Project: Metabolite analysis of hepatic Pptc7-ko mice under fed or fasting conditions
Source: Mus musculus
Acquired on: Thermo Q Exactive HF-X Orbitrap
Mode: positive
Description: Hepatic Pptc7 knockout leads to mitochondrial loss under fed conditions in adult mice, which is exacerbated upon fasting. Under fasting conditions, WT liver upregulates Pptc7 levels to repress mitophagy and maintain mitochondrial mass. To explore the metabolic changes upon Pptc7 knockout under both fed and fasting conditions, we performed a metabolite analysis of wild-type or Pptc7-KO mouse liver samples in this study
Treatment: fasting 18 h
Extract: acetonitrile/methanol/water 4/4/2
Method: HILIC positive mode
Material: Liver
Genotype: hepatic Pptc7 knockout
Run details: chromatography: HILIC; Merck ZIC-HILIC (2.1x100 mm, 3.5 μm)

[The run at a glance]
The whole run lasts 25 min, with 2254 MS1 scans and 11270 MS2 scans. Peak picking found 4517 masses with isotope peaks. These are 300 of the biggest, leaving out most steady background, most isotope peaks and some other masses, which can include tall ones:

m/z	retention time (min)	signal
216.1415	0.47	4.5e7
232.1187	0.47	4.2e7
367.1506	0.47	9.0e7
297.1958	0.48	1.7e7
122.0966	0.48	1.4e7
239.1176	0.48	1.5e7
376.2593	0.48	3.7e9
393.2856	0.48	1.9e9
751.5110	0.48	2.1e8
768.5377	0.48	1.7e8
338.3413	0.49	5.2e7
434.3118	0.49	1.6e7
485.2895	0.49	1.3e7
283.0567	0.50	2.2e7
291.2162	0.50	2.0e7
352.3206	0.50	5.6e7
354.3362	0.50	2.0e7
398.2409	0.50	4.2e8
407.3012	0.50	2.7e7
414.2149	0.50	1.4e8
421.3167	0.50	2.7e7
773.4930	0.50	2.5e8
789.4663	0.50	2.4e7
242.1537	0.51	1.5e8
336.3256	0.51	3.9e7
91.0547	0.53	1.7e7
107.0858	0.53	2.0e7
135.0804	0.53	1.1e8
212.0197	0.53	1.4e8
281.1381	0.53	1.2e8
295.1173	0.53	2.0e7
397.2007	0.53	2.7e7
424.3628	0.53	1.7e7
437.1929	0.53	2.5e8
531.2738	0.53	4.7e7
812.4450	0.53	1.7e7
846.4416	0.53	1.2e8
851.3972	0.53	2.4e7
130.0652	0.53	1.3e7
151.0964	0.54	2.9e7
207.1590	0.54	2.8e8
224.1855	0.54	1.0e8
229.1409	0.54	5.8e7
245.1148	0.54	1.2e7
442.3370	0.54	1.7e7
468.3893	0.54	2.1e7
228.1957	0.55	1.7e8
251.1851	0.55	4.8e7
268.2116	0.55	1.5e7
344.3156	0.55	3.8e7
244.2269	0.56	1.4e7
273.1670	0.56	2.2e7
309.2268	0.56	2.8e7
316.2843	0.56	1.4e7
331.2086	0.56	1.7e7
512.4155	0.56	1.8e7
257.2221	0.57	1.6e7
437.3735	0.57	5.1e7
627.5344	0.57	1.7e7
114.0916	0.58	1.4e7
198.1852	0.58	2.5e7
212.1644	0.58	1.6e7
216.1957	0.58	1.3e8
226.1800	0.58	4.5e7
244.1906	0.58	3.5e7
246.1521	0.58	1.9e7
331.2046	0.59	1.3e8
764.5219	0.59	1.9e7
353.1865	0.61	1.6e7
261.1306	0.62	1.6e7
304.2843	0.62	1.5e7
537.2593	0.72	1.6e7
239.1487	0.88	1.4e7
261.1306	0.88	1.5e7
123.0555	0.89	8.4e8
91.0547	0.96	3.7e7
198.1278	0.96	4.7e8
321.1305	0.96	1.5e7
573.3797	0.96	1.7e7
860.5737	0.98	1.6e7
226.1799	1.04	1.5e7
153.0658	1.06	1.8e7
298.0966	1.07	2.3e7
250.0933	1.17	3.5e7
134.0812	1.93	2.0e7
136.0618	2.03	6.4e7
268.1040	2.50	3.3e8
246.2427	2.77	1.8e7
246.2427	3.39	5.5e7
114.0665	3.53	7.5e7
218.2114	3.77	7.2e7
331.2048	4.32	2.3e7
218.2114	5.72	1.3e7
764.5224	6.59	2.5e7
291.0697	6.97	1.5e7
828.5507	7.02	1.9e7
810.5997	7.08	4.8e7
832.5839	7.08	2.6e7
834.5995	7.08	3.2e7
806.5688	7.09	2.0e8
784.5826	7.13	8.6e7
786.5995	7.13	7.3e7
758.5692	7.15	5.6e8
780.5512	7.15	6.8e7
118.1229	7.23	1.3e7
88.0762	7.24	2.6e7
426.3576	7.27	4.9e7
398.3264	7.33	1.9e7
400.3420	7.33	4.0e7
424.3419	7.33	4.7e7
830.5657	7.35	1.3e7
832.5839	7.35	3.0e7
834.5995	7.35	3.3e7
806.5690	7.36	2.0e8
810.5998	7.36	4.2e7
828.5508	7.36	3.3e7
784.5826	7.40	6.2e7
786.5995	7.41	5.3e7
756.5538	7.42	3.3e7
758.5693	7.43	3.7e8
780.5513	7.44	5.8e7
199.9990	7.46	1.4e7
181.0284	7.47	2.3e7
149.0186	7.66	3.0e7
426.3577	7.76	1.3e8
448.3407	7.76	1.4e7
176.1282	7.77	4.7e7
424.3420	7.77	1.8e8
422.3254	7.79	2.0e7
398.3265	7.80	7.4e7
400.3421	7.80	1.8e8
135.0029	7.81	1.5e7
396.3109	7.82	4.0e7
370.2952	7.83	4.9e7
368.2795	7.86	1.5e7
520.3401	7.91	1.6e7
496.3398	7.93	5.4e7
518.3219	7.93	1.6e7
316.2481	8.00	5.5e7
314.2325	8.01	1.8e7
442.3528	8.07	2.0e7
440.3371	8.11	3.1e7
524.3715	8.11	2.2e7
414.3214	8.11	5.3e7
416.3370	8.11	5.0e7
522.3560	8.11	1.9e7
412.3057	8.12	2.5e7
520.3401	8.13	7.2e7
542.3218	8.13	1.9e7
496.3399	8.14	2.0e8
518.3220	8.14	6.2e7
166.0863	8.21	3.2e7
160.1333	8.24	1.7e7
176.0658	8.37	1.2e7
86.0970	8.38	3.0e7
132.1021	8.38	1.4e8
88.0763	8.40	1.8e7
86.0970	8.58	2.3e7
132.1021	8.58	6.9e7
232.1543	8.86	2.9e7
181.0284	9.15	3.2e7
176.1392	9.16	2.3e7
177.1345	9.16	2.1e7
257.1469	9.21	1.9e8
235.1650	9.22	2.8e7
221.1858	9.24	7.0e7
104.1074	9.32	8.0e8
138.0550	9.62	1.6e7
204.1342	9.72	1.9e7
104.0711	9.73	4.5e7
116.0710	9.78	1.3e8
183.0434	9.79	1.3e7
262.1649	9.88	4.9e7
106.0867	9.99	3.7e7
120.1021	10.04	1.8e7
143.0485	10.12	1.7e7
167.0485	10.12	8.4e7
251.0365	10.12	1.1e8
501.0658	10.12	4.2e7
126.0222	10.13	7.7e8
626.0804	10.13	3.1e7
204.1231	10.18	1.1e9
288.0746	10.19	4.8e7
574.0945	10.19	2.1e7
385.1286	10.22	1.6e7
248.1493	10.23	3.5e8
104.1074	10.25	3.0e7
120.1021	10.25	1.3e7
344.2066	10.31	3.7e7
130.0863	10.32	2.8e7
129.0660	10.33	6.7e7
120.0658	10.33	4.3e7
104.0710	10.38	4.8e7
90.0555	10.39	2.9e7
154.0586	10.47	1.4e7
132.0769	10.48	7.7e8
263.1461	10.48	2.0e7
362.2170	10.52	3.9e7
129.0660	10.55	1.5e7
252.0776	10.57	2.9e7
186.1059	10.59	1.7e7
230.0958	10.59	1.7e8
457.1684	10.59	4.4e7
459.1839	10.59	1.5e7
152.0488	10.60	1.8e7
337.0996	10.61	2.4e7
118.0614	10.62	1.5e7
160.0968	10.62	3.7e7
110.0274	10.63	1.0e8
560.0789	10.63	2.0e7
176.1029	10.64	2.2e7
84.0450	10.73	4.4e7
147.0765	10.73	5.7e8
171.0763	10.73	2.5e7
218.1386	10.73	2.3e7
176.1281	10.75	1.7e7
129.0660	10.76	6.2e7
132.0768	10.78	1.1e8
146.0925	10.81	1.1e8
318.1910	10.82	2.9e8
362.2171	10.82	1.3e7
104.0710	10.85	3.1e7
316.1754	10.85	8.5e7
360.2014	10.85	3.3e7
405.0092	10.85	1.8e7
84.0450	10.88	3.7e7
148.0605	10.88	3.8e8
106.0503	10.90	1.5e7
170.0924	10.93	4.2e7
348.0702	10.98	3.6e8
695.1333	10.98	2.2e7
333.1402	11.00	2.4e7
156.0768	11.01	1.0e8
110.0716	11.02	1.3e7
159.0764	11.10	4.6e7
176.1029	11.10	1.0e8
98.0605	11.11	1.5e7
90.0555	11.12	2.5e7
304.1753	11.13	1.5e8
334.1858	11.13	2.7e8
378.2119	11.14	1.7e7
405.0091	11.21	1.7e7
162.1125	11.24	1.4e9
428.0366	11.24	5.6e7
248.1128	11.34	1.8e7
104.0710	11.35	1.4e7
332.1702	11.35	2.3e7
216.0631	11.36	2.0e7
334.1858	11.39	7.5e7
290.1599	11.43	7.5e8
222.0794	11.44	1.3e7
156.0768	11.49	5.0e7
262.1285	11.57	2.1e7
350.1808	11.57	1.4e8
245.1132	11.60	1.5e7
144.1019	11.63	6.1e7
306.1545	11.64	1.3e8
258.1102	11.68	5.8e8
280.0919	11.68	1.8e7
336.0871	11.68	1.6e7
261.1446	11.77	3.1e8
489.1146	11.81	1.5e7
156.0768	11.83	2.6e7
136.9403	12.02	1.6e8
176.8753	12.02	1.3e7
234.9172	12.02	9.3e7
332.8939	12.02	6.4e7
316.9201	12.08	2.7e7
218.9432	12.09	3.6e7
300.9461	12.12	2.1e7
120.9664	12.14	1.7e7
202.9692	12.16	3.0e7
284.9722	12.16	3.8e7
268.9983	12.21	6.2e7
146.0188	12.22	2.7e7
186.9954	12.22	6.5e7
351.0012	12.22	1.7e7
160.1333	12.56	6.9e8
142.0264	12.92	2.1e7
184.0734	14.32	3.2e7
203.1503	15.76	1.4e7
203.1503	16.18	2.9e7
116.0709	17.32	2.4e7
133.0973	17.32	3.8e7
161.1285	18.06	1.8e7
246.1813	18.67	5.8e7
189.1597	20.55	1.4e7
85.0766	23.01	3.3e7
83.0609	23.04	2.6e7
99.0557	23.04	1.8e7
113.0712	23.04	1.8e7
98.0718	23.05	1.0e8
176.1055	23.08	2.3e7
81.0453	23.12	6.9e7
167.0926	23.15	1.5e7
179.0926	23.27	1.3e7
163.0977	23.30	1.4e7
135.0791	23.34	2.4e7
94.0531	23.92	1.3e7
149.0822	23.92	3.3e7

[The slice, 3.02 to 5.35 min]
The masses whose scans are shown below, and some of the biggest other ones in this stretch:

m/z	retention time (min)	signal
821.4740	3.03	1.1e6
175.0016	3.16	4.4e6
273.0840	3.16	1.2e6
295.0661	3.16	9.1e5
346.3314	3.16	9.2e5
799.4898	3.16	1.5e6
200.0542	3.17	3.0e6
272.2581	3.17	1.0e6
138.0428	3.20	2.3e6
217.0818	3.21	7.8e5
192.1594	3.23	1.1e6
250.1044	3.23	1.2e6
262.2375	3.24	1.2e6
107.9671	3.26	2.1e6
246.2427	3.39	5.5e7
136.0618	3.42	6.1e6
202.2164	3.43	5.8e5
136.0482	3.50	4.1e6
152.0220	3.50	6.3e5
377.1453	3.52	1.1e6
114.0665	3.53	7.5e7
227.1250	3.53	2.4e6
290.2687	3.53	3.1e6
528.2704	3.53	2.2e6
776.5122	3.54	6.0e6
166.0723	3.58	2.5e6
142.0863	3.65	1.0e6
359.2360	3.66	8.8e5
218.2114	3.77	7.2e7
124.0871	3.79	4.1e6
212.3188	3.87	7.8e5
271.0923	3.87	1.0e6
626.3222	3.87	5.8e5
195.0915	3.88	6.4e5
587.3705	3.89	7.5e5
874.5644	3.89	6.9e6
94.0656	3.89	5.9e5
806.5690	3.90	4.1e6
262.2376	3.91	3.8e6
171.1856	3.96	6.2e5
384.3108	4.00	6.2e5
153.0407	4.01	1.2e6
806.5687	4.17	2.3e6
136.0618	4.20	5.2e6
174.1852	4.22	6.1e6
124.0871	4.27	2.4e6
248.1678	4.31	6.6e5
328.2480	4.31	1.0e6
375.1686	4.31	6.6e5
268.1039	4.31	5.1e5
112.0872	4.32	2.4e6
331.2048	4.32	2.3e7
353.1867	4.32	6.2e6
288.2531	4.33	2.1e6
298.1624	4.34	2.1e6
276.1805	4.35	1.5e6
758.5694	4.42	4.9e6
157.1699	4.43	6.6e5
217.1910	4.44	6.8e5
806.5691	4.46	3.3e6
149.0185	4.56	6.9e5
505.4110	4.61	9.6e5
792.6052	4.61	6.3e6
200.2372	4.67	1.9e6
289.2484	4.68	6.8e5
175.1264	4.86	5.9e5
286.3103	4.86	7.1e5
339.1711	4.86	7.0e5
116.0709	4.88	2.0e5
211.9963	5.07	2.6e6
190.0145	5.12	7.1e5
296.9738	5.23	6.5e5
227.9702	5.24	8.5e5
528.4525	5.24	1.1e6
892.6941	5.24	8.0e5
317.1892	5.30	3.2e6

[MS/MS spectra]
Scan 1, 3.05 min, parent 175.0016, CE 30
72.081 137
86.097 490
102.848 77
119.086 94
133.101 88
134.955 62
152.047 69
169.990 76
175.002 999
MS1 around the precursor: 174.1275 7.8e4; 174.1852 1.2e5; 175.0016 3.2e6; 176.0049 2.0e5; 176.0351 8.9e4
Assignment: Best ion formula, uncertain: C5H4KN4O+. Another ion of the same compound would help confirm this.

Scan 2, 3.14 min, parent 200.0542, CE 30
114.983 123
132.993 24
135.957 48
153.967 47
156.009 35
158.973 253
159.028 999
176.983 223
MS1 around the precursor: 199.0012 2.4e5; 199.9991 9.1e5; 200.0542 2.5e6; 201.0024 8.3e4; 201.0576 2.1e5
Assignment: Not annotated.

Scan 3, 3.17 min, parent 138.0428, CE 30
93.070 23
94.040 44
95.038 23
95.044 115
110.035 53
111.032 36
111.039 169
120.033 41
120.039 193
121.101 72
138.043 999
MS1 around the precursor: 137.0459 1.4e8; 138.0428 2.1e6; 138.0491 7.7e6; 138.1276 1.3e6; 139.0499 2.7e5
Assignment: Small ions: 110.035 C4H4N3O+, 94.040 C4H4N3+. The spectrum may be mixed.

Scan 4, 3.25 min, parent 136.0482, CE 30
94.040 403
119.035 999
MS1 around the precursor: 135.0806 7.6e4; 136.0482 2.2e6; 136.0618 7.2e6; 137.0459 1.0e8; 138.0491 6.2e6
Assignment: Ion formula C4H7N3NaO+; adduct and structure open. Another ion of the same compound would help confirm this. The spectrum may be mixed.

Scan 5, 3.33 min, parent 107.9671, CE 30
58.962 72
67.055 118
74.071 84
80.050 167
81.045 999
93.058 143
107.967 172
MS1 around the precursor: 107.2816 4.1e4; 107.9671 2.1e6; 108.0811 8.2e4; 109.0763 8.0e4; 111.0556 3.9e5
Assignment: Unknown.

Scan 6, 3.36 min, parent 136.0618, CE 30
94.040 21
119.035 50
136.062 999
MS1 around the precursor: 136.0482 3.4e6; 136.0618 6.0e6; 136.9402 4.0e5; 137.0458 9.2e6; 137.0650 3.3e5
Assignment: Ion formula C5H6N5+; adduct and structure open.
Peaks:
  94.040 C4H4N3+ loss of CH2N2
  119.035 C5H3N4+ loss of NH3
  136.062 C5H6N5+ precursor

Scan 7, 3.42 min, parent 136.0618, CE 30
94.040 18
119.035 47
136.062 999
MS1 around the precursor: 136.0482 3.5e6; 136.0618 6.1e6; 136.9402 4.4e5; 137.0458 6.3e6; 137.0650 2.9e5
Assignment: Ion formula C5H6N5+; adduct and structure open.
Peaks:
  94.040 C4H4N3+ loss of CH2N2
  119.035 C5H3N4+ loss of NH3
  136.062 C5H6N5+ precursor

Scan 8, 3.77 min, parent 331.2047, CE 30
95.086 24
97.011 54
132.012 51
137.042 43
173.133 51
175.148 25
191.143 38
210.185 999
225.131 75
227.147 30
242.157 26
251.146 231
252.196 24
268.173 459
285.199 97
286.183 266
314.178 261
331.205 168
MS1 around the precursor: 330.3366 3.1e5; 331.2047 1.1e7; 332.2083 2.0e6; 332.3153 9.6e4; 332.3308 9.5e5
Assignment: Ion formula C16H31N2O3S+; adduct and structure open. Class: Carboxylic acids and derivatives.
Peaks:
  97.011 C5H5S+
  132.012 C4H6NO2S+
  137.042 C8H9S+
  173.133 C13H17+
  210.185 C13H24NO+
  225.131 C13H21OS+
  251.146 C15H23OS+
  268.173 C15H26NOS+ loss of CH5NO2
  285.199 C15H29N2OS+ loss of CH2O2
  286.183 C15H28NO2S+ loss of CH3NO
  331.205 C16H31N2O3S+ precursor

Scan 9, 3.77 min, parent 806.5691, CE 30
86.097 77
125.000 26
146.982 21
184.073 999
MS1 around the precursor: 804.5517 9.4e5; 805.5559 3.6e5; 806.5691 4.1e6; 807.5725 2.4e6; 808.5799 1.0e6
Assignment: [M+H]+ of PC 38:6, C46H80NO8P.
Peaks:
  86.097 C5H12N+
  184.073 C5H15NO4P+

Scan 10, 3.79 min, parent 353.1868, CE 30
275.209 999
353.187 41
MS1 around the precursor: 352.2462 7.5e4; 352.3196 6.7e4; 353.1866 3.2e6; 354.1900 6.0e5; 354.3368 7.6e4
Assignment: Elutes with scan 8, and the two masses fit one molecule, C16H30N2O3S, as [M+H]+ there and [M+Na]+ here. So this ion is probably C16H30N2NaO3S+.
Peaks:
  275.209 C15H28N2NaO+ loss of CH2O2S
  353.187 C16H30N2NaO3S+ precursor

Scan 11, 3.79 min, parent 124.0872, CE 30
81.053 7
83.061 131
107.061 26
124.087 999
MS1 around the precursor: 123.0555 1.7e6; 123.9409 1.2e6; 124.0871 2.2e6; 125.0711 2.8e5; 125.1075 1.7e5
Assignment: Ion formula C6H10N3+; adduct and structure open.
Peaks:
  83.061 C4H7N2+ loss of C2H3N
  107.061 C6H7N2+ loss of NH3
  124.087 C6H10N3+ precursor

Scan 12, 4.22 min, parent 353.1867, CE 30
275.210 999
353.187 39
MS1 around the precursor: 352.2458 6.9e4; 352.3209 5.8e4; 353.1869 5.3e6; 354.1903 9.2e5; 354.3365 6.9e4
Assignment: This mass peaks at the same time as that of scan 8, and the two masses fit one molecule, C16H30N2O3S, as [M+H]+ there and [M+Na]+ here. So this ion is probably C16H30N2NaO3S+.
Peaks:
  275.210 C15H28N2NaO+ loss of CH2O2S
  353.187 C16H30N2NaO3S+ precursor

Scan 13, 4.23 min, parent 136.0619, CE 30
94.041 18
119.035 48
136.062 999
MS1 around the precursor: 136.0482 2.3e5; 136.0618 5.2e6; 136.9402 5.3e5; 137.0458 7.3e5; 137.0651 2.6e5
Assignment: Ion formula C5H6N5+; adduct and structure open.
Peaks:
  94.041 C4H4N3+ loss of CH2N2
  119.035 C5H3N4+ loss of NH3
  136.062 C5H6N5+ precursor

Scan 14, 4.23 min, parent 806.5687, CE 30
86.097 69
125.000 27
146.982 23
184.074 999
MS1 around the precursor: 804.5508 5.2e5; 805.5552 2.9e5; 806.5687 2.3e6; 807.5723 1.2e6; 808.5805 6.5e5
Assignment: [M+H]+ of PC 38:6, C46H80NO8P.
Peaks:
  86.097 C5H12N+
  184.074 C5H15NO4P+

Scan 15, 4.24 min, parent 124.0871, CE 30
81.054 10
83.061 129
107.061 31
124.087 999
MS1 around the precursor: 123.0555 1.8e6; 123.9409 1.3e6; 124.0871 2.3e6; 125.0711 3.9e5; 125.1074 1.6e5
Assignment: Ion formula C6H10N3+; adduct and structure open.
Peaks:
  83.061 C4H7N2+ loss of C2H3N
  107.061 C6H7N2+ loss of NH3
  124.087 C6H10N3+ precursor

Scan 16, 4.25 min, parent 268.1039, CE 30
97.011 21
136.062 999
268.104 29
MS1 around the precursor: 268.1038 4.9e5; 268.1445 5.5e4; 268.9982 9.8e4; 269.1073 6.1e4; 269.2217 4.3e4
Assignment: Ion formula C10H14N5O4+; adduct and structure open.
Peaks:
  136.062 C5H6N5+
  268.104 C10H14N5O4+ precursor
Candidates for C10H13N5O4 [M+H]+, with the chance of each:
  2-(hydroxymethyl)-5-(2-imino-1H-purin-9-yl)oxolane-3,4-diol, N=c1nc2c(c[nH]1)ncn2C1OC(CO)C(O)C1O 22%
  Adenosine, Nc1ncnc2c1ncn2C1OC(CO)C(O)C1O 8%
  Nc1nncc2c1ncn2C1OC(CO)C(O)C1O 5%
  not listed 65%

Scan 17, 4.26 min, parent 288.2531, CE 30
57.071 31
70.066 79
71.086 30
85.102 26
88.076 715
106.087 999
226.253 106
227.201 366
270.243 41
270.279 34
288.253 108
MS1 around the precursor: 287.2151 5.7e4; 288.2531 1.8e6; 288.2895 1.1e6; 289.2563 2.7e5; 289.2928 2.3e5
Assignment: Lauryl diethanolamide, C16H33NO3, [M+H]+, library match (level 2). SMILES CCCCCCCCCCCC(=O)N(CCO)CCO Branching and double-bond position are not determined by this spectrum. Class: Fatty Acyls.
Peaks:
  70.066 C4H8N+
  71.086 C5H11+
  85.102 C6H13+
  88.076 C4H10NO+
  106.087 C4H12NO2+
  227.201 C14H27O2+ loss of C2H7NO
  288.253 C16H34NO3+ precursor

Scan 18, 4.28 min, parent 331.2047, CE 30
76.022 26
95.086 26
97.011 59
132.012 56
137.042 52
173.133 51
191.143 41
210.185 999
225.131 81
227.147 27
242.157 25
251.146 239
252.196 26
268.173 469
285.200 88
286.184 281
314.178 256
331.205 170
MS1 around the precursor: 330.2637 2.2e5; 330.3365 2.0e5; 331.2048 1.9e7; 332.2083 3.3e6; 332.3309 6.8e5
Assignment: Ion formula C16H31N2O3S+; adduct and structure open. Class: Carboxylic acids and derivatives.
Peaks:
  97.011 C5H5S+
  132.012 C4H6NO2S+
  137.042 C8H9S+
  173.133 C13H17+
  191.143 C13H19O+
  210.185 C13H24NO+
  225.131 C13H21OS+
  251.146 C15H23OS+
  268.173 C15H26NOS+ loss of CH5NO2
  285.200 C15H29N2OS+ loss of CH2O2
  286.184 C15H28NO2S+ loss of CH3NO
  331.205 C16H31N2O3S+ precursor

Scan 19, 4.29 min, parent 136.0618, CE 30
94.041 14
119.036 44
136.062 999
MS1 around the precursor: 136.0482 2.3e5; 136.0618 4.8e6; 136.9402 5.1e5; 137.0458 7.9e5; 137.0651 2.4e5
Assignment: Ion formula C5H6N5+; adduct and structure open.
Peaks:
  94.041 C4H4N3+ loss of CH2N2
  119.036 C5H3N4+ loss of NH3
  136.062 C5H6N5+ precursor

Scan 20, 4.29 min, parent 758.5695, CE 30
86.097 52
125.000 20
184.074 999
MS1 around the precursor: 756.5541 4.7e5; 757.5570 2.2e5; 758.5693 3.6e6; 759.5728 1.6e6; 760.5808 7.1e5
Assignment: [M+H]+ of PC 34:2, C42H80NO8P.
Peaks:
  86.097 C5H12N+
  184.074 C5H15NO4P+

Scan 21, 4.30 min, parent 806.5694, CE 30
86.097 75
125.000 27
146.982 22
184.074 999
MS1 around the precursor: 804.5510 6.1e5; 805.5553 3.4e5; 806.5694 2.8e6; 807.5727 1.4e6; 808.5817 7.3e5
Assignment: [M+H]+ of PC 38:6, C46H80NO8P.
Peaks:
  86.097 C5H12N+
  184.074 C5H15NO4P+

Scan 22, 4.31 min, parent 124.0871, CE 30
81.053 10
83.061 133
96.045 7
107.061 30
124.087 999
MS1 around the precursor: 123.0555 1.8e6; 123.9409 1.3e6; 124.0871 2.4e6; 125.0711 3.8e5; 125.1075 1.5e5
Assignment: Ion formula C6H10N3+; adduct and structure open.
Peaks:
  83.061 C4H7N2+ loss of C2H3N
  107.061 C6H7N2+ loss of NH3
  124.087 C6H10N3+ precursor

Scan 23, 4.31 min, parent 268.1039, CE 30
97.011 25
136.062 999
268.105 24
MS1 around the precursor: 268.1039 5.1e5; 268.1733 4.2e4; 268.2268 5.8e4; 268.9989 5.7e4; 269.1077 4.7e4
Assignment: Best ion formula, uncertain: C10H14N5O4+.
Peaks:
  136.062 C5H6N5+
  268.105 C10H14N5O4+ precursor
Candidates for C10H13N5O4 [M+H]+, with the chance of each:
  2-(hydroxymethyl)-5-(2-imino-1H-purin-9-yl)oxolane-3,4-diol, N=c1nc2c(c[nH]1)ncn2C1OC(CO)C(O)C1O 10%
  Adenosine, Nc1ncnc2c1ncn2C1OC(CO)C(O)C1O 6%
  2-(6-aminopurin-9-yl)oxane-3,4,5-triol, Nc1ncnc2c1ncn2C1OCC(O)C(O)C1O 3%
  not listed 81%

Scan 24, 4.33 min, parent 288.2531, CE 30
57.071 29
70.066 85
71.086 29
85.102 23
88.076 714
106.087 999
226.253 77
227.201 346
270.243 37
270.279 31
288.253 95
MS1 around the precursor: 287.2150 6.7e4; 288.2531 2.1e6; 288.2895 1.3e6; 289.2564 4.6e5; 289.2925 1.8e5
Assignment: Putatively Lauryl diethanolamide (C16H33NO3, [M+H]+): N(CCO)(CCO)C(=O)CCCCCCCCCCC Chain, branch and double-bond positions are not determined. Belongs to Fatty Acyls.
Peaks:
  70.066 C4H8N+
  71.086 C5H11+
  85.102 C6H13+
  88.076 C4H10NO+
  106.087 C4H12NO2+
  227.201 C14H27O2+ loss of C2H7NO
  270.243 C16H32NO2+ loss of H2O
  288.253 C16H34NO3+ precursor

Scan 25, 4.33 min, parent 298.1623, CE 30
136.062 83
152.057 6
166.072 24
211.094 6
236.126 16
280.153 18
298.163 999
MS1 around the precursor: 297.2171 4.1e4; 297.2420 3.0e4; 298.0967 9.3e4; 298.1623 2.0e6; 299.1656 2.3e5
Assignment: Ion C13H25NNaO5+, likely [M+Na]+ of C13H25NO5; structure open. Another ion of the same compound would help confirm this.
Peaks:
  136.062 C4H10NO4+
  152.057 C4H10NO5+
  166.072 C5H12NO5+
  211.094 C9H16NaO4+ loss of C4H9NO
  236.126 C11H19NNaO3+ loss of C2H6O2
  280.153 C13H23NNaO4+ loss of H2O
  298.163 C13H25NNaO5+ precursor

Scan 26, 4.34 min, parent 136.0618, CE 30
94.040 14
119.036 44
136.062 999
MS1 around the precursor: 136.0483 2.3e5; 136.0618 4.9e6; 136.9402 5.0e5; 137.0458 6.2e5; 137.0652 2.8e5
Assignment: Ion formula C5H6N5+; adduct and structure open.
Peaks:
  94.040 C4H4N3+ loss of CH2N2
  119.036 C5H3N4+ loss of NH3
  136.062 C5H6N5+ precursor

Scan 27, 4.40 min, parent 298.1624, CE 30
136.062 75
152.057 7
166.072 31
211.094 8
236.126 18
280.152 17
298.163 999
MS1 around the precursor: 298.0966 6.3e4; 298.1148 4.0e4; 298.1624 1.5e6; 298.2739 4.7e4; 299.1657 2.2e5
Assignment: Ion formula C13H25NNaO5+; adduct and structure open. Another ion of the same compound would help confirm this.

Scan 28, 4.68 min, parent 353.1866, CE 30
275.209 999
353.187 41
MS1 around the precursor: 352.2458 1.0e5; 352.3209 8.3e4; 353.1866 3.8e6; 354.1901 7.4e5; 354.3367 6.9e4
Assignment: This mass peaks at the same time as that of scan 8, and together they fit one molecule, C16H30N2O3S, as [M+H]+ there and [M+Na]+ here. The ion is then C16H30N2NaO3S+.
Peaks:
  275.209 C15H28N2NaO+ loss of CH2O2S
  353.187 C16H30N2NaO3S+ precursor

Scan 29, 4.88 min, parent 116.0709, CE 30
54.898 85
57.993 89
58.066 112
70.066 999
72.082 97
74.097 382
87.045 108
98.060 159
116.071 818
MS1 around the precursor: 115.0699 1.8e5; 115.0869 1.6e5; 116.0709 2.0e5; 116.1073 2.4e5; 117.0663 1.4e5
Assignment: Likely Proline, O=C(O)C1CCCN1 or a close isomer (C5H9NO2, [M+H]+). Class: Carboxylic acids and derivatives. The spectrum may be mixed.
Peaks:
  57.993 CNO2+ loss of C4H10
  58.066 C3H8N+ loss of C2H2O2
  70.066 C4H8N+ loss of CH2O2
  72.082 C4H10N+ loss of CO2
  87.045 C4H7O2+ loss of CH3N
  98.060 C5H8NO+ loss of H2O
  116.071 C5H10NO2+ precursor
Candidates for C5H9NO2 [M+H]+, with the chance of each:
  Proline, O=C(O)C1CCCN1 39%
  2-(prop-1-enylamino)acetic acid, CC=CNCC(=O)O 3%
  not listed 58%

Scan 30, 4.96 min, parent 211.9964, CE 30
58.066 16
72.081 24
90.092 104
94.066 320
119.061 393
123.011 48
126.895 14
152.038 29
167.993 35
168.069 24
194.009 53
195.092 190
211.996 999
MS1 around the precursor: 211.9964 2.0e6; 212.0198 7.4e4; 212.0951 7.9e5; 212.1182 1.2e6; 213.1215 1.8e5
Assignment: Unknown. The spectrum may be mixed.

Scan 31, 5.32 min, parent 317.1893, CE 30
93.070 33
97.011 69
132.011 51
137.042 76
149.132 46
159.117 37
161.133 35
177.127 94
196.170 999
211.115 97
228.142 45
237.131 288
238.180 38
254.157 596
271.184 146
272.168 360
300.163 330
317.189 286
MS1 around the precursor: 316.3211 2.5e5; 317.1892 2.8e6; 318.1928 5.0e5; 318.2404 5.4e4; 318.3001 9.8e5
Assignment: Ion C15H29N2O3S+, likely [M+H]+ of C15H28N2O3S; structure open. Class: Carboxylic acids and derivatives.
Peaks:
  97.011 C5H5S+
  132.011 C4H6NO2S+
  137.042 C8H9S+
  149.132 C11H17+
  177.127 C12H17O+
  196.170 C12H22NO+
  211.115 C12H19OS+
  228.142 C12H22NOS+ loss of C3H7NO2
  237.131 C14H21OS+
  254.157 C14H24NOS+ loss of CH5NO2
  272.168 C14H26NO2S+ loss of CH3NO
  317.189 C15H29N2O3S+ precursor

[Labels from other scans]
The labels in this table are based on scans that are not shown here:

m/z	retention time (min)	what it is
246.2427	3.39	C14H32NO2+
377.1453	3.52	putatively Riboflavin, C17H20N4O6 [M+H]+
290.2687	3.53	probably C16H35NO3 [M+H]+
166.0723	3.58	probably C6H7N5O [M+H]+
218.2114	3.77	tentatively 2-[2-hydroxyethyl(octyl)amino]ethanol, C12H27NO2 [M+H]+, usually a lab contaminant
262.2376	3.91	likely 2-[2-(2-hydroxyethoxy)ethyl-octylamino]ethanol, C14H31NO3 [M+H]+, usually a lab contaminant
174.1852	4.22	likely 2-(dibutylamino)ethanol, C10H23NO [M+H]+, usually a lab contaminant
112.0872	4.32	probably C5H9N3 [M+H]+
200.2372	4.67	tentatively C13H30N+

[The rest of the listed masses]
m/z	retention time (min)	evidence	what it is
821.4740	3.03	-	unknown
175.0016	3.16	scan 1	tentatively C5H4KN4O+, which with 273.0840 and 295.0661 fits [M+K]+ of C5H4N4O
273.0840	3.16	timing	probably [2M+H]+ of the molecule that gives 175.0016 (tentatively C5H4N4O)
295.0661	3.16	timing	probably [2M+Na]+ of the molecule that gives 175.0016 (tentatively C5H4N4O)
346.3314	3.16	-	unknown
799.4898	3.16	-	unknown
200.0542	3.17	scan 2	unknown
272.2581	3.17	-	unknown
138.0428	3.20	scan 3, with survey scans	probably an isotope peak of 137.0459
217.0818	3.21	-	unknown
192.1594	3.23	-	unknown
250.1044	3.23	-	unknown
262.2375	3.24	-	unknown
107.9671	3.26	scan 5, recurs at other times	unknown (perhaps background, or a peak's tail)
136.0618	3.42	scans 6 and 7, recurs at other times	C5H6N5+ (perhaps background, or a peak's tail)
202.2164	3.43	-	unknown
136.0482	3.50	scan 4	probably C4H7N3NaO+ (the spectrum may be mixed), which with 114.0665, 152.0220 and 227.1250 fits [M+Na]+ of C4H7N3O
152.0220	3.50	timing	probably [M+K]+ of the molecule that gives 136.0482 (C4H7N3O)
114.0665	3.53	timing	probably [M+H]+ of the molecule that gives 136.0482 (C4H7N3O)
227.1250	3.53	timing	probably [2M+H]+ of the molecule that gives 136.0482 (C4H7N3O)
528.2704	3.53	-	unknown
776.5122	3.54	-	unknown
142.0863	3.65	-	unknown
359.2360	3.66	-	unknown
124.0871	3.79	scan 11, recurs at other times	C6H10N3+ (perhaps background, or a peak's tail)
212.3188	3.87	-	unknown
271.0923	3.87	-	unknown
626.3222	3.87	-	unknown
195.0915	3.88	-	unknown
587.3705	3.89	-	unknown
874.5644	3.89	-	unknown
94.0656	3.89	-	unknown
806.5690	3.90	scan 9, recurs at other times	PC 38:6, C46H80NO8P [M+H]+ (perhaps background, or a peak's tail)
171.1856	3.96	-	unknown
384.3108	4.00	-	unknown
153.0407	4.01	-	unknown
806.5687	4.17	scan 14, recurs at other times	PC 38:6, C46H80NO8P [M+H]+ (perhaps background, or a peak's tail)
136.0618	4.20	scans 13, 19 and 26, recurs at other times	C5H6N5+ (perhaps background, or a peak's tail)
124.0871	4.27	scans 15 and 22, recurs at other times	C6H10N3+ (perhaps background, or a peak's tail)
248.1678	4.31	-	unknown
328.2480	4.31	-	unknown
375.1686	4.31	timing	probably [M+2Na-H]+ of the molecule that gives 331.2048 (C16H30N2O3S)
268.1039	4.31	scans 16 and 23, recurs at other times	C10H14N5O4+ (perhaps background, or a peak's tail)
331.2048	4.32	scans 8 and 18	C16H31N2O3S+, which with 353.1867 and 375.1686 fits [M+H]+ of C16H30N2O3S
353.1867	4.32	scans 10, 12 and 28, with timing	probably [M+Na]+ of the molecule that gives 331.2048 (C16H30N2O3S)
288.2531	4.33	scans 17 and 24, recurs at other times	putatively Lauryl diethanolamide or an isomer, C16H33NO3 [M+H]+, usually a lab contaminant (perhaps background, or a peak's tail)
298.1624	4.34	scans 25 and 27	probably C13H25NO5 [M+Na]+
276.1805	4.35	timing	probably [M+H]+ of the molecule that gives 298.1624 (C13H25NO5)
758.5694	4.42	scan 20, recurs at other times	PC 34:2, C42H80NO8P [M+H]+ (perhaps background, or a peak's tail)
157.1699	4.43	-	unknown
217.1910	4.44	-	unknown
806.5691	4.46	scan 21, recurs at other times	PC 38:6, C46H80NO8P [M+H]+ (perhaps background, or a peak's tail)
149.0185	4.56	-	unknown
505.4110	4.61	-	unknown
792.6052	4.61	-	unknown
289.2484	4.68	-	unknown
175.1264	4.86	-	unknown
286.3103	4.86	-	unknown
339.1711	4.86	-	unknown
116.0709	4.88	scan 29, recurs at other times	likely Proline or an isomer, C5H9NO2 [M+H]+ (the spectrum may be mixed) (perhaps background, or a peak's tail)
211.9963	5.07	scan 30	unknown
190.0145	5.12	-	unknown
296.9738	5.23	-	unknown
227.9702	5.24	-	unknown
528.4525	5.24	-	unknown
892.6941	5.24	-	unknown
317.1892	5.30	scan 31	probably C15H28N2O3S [M+H]+

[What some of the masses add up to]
- At 3.16 min, 3 masses probably come from one molecule, C5H4N4O: 175.0016 [M+K]+, 273.0840 [2M+H]+ and 295.0661 [2M+Na]+.
- At 3.50 min, 4 masses probably come from one molecule, C4H7N3O: 136.0482 [M+Na]+, 114.0665 [M+H]+, 152.0220 [M+K]+ and 227.1250 [2M+H]+.
- At 4.32 min, 3 masses probably come from one molecule, C16H30N2O3S: 331.2048 [M+H]+, 353.1867 [M+Na]+ and 375.1686 [M+2Na-H]+.
- At 4.34 min, 2 masses probably come from one molecule, C13H25NO5: 298.1624 [M+Na]+ and 276.1805 [M+H]+.